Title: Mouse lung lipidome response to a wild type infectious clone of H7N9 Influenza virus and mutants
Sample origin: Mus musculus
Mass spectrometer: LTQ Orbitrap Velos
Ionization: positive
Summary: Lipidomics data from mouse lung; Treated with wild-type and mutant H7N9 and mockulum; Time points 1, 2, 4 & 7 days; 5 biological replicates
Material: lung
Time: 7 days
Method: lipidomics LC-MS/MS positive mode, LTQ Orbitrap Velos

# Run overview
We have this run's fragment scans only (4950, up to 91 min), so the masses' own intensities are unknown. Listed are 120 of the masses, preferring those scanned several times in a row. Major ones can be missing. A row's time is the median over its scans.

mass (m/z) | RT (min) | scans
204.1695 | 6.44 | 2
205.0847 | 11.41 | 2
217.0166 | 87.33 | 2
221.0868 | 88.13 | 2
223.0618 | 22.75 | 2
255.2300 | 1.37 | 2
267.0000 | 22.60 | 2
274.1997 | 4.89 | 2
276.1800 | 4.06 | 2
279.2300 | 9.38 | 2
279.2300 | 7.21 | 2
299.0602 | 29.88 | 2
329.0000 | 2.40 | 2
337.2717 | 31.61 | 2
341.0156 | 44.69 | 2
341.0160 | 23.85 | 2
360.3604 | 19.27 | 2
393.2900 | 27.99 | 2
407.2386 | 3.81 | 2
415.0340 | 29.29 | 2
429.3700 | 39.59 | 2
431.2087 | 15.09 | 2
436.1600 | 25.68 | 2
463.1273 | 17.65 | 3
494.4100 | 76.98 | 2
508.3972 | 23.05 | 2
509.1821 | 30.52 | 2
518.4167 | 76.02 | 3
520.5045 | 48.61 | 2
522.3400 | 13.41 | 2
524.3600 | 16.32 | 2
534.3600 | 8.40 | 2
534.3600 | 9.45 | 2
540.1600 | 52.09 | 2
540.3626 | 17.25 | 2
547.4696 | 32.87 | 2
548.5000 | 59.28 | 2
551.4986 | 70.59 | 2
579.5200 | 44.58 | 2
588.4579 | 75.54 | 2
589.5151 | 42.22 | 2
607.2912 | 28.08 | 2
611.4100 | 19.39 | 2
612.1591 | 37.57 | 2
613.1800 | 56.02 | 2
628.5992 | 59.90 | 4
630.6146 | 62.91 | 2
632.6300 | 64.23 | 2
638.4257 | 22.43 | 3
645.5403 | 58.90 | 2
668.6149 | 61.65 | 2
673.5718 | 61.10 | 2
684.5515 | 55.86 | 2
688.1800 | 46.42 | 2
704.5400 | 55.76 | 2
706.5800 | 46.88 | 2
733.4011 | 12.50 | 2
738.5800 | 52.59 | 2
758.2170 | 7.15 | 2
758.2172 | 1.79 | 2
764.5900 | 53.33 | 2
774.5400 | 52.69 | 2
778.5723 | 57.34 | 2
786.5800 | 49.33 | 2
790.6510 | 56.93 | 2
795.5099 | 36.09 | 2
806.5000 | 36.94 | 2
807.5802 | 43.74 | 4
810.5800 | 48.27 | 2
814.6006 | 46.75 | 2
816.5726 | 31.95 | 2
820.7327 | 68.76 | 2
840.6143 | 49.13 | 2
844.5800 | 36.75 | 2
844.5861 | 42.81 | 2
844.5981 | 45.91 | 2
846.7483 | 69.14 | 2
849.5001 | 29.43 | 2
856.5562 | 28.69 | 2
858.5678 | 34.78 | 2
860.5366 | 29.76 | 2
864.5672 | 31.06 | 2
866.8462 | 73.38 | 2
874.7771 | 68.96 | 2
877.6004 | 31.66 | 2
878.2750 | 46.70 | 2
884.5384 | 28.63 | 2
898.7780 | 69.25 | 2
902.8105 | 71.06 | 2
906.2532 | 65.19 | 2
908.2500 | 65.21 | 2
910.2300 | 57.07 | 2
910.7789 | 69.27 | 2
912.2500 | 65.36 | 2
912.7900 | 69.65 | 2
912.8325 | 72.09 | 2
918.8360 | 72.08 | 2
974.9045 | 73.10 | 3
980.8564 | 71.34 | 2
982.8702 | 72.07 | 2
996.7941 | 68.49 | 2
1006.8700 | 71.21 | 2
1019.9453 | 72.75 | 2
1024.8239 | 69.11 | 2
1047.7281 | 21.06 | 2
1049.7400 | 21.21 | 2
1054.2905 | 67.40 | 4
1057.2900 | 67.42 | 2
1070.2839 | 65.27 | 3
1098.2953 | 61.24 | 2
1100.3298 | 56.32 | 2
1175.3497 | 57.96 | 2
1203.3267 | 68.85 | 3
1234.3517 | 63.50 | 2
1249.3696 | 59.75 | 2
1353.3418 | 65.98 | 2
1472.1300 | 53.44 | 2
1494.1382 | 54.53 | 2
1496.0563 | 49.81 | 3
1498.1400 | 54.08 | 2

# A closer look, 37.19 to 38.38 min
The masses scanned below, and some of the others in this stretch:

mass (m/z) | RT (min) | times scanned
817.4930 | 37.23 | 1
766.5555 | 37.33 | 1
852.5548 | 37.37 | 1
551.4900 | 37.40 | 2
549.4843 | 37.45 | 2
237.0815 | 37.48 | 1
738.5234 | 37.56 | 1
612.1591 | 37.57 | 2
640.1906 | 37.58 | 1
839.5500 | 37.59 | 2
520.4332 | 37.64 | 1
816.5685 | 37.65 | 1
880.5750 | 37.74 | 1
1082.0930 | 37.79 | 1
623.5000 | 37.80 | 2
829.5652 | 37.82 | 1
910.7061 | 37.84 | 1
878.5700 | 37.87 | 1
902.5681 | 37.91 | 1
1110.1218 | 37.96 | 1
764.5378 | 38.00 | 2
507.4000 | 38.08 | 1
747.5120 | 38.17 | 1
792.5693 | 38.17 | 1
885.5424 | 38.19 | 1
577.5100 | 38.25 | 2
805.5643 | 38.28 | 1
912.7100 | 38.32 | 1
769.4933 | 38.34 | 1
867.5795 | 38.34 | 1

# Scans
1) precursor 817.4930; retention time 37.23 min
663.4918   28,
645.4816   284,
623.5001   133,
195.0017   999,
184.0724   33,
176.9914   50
Tentative composition C44H75NaO10P+.
Assigned peaks: 176.9914: C3H7NaO5P+; 195.0017: C3H9NaO6P+

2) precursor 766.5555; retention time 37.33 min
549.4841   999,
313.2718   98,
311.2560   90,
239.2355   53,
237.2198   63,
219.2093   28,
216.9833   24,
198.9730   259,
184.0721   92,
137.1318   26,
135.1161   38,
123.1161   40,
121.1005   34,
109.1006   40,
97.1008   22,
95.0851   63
Tentative composition C40H81NO10P+. Estimated probability 0.54.
Assigned peaks: 95.0851: C7H11+; 109.1006: C8H13+; 123.1161: C9H15+; 184.0721: C5H15NO4P+; 237.2198: C16H29O+; 239.2355: C16H31O+; 311.2560: C19H35O3+; 313.2718: C19H37O3+; 549.4841: C35H65O4+

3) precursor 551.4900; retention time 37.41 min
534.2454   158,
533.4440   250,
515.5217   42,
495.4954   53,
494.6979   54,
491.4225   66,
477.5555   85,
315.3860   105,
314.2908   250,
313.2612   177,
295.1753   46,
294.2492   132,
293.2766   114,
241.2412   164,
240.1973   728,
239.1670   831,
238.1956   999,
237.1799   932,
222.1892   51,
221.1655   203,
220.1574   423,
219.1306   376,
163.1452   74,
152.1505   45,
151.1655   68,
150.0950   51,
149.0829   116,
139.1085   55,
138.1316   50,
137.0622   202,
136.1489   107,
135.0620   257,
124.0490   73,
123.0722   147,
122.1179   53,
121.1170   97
Tentative composition C35H65O4+. The selected precursor is its M+2 isotope peak.

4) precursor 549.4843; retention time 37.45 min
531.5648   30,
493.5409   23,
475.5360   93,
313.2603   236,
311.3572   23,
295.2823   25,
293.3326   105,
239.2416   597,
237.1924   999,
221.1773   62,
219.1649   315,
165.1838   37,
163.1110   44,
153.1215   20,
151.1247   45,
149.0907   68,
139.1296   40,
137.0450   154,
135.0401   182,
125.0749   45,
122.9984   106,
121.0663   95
Composition C35H65O4+; not identified further. A better scan would help confirm this.

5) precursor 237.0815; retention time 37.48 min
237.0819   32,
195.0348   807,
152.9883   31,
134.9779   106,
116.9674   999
Likely inorganic or metal-containing ion. Estimated probability 0.93.

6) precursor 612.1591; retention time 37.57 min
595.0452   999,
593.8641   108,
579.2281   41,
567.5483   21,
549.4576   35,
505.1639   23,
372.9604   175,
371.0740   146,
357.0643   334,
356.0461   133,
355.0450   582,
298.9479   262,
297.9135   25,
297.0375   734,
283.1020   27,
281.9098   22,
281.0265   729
Likely siloxane background ion. A better scan would help confirm this. Estimated probability 0.93.

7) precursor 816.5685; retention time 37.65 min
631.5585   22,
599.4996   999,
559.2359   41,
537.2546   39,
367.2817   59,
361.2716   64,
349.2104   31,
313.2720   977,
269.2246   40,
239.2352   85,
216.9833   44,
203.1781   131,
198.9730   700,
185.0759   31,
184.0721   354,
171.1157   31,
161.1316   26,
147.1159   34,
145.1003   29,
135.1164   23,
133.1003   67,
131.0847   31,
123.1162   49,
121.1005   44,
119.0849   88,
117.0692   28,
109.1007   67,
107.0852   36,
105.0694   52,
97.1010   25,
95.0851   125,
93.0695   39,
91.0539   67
Fragments with one fitting formula: 133.1003 C10H13+, 119.0849 C9H11+, 109.1007 C8H13+, 105.0694 C8H9+, 95.0851 C7H11+, 91.0539 C7H7+.

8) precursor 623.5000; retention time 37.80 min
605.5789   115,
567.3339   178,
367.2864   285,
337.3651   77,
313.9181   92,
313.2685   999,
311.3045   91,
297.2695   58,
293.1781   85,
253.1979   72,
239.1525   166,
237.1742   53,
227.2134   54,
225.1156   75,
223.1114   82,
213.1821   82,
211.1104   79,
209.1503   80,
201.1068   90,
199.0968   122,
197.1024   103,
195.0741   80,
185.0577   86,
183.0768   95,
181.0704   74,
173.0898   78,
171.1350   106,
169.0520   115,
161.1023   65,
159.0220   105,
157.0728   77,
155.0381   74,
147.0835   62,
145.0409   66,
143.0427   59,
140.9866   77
Composition C41H67O4+; not identified further. A better scan would help confirm this. Some main peaks are unassigned, so the spectrum may be mixed.

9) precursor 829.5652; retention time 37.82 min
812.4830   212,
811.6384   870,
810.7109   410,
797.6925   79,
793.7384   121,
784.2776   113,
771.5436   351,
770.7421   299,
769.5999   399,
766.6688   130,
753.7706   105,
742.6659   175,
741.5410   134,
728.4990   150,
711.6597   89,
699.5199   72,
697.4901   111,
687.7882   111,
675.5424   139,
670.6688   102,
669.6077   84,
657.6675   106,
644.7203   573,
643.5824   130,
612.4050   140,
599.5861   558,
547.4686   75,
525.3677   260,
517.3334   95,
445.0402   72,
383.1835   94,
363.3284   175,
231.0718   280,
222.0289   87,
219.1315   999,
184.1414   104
Tentative composition C44H82N2O10P+.

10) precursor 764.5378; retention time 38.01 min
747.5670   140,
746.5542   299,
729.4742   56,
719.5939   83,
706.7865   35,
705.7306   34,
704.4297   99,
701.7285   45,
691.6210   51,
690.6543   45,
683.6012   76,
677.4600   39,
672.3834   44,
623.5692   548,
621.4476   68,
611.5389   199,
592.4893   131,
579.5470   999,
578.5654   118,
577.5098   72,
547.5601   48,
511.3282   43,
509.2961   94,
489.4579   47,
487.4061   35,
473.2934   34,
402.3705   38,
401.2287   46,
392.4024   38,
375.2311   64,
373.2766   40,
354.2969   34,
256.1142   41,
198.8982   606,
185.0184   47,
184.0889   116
Tentative composition C40H79NO10P+.

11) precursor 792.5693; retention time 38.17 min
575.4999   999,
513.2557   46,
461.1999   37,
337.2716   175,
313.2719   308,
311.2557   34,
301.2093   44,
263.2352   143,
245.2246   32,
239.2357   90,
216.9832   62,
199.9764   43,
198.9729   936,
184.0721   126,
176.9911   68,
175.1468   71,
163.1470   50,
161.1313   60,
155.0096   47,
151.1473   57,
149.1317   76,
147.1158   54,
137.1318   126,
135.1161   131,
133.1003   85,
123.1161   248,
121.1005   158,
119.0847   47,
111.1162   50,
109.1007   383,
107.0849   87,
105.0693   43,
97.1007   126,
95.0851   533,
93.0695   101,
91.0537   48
Tentative composition C42H83NO10P+. Estimated probability 0.62.
Assigned peaks: 91.0537: C7H7+; 93.0695: C7H9+; 95.0851: C7H11+; 97.1007: C7H13+; 105.0693: C8H9+; 107.0849: C8H11+; 109.1007: C8H13+; 111.1162: C8H15+; 119.0847: C9H11+; 121.1005: C9H13+; 123.1161: C9H15+; 133.1003: C10H13+; 135.1161: C10H15+; 137.1318: C10H17+; 147.1158: C11H15+; 149.1317: C11H17+; 151.1473: C11H19+; 155.0096: C3H8O5P+; 161.1313: C12H17+; 163.1470: C12H19+; 175.1468: C13H19+; 184.0721: C5H15NO4P+; 239.2357: C16H31O+; 263.2352: C18H31O+; 313.2719: C19H37O3+; 337.2716: C21H37O3+; 575.4999: C37H67O4+

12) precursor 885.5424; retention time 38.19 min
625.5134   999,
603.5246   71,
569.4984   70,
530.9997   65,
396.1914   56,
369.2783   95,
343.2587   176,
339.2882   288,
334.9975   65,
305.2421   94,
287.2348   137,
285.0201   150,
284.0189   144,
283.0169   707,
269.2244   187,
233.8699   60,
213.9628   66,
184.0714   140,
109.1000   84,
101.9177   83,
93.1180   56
Tentative composition C47H82O13P+. Estimated probability 0.67.
Assigned peaks: 109.1000: C8H13+; 269.2244: C20H29+; 287.2348: C20H31O+; 339.2882: C21H39O3+; 369.2783: C25H37O2+

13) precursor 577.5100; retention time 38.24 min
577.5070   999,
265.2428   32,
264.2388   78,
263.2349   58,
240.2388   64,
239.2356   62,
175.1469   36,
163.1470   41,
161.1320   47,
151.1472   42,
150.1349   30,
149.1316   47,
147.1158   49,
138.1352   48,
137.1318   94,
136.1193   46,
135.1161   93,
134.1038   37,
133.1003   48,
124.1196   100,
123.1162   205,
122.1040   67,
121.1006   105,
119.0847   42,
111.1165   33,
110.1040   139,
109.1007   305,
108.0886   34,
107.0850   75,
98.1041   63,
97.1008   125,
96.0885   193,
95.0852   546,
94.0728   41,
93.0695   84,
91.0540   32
Fragments with one fitting formula: 163.1470 C12H19+, 161.1320 C12H17+, 151.1472 C11H19+, 149.1316 C11H17+, 147.1158 C11H15+, 137.1318 C10H17+, 135.1161 C10H15+, 133.1003 C10H13+, 123.1162 C9H15+, 121.1006 C9H13+, 119.0847 C9H11+, 111.1165 C8H15+, 109.1007 C8H13+, 107.0850 C8H11+, 97.1008 C7H13+, 95.0852 C7H11+, 93.0695 C7H9+, 91.0540 C7H7+.

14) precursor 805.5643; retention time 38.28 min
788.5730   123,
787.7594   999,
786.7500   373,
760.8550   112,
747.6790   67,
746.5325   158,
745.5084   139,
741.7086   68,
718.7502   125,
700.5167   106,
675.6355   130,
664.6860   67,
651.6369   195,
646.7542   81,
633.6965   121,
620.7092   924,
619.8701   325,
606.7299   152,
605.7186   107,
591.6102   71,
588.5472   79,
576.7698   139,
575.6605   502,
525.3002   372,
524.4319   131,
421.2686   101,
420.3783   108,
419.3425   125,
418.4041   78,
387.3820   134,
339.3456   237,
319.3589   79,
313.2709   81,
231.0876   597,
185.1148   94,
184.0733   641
Tentative composition C42H82N2O10P+. Some main peaks are unassigned, so the spectrum may be mixed.

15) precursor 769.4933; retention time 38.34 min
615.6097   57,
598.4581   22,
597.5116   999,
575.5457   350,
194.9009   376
Ion C40H75NaO10P+, likely [M+Na]+ of C40H75O10P; structure open. Estimated probability 0.90. Likely class: Glycerophospholipids. A better scan would help confirm this.

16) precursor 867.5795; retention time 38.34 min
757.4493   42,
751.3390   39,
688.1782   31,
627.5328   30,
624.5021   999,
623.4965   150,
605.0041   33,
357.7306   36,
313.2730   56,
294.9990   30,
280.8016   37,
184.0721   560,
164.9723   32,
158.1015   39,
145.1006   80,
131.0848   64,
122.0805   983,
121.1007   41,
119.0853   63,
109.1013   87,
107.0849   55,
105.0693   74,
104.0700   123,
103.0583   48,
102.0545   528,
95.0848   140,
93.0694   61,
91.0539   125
Tentative composition C47H84N2O10P+. A better scan would help confirm this. Estimated probability 0.72.
Assigned peaks: 91.0539: C7H7+; 93.0694: C7H9+; 95.0848: C7H11+; 102.0545: C4H8NO2+; 104.0700: C4H10NO2+; 105.0693: C8H9+; 107.0849: C8H11+; 109.1013: C8H13+; 119.0853: C9H11+; 121.1007: C9H13+; 122.0805: C4H12NO3+; 131.0848: C10H11+; 145.1006: C11H13+; 184.0721: C5H15NO4P+; 313.2730: C19H37O3+

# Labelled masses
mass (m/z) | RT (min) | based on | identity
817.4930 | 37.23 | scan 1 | tentatively C44H75NaO10P+
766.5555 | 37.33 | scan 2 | tentatively C40H81NO10P+
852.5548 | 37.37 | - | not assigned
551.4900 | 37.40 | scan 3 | perhaps an isotope peak of C35H65O4+
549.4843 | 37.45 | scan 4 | probably C35H65O4+
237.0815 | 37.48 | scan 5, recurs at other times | probably an inorganic or metal-containing ion (perhaps background, or a peak's tail)
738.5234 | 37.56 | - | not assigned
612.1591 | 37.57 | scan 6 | probably a siloxane background ion
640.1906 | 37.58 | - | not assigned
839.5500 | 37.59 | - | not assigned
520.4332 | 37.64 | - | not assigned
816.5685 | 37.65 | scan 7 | not assigned
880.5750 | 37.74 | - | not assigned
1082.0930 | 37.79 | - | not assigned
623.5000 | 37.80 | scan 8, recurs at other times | probably C41H67O4+ (the spectrum may be mixed) (perhaps background, or a peak's tail)
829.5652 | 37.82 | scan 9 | tentatively C44H82N2O10P+
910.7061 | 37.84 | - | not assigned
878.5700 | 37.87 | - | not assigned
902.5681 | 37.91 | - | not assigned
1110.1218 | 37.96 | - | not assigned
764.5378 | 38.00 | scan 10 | tentatively C40H79NO10P+
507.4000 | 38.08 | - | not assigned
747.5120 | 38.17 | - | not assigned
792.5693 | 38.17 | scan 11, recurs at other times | tentatively C42H83NO10P+ (perhaps background, or a peak's tail)
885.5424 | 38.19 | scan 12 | tentatively C47H82O13P+
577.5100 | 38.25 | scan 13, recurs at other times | not assigned (perhaps background, or a peak's tail)
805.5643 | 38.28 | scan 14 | tentatively C42H82N2O10P+ (the spectrum may be mixed)
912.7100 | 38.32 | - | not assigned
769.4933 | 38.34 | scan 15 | probably C40H75O10P [M+Na]+
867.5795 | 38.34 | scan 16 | tentatively C47H84N2O10P+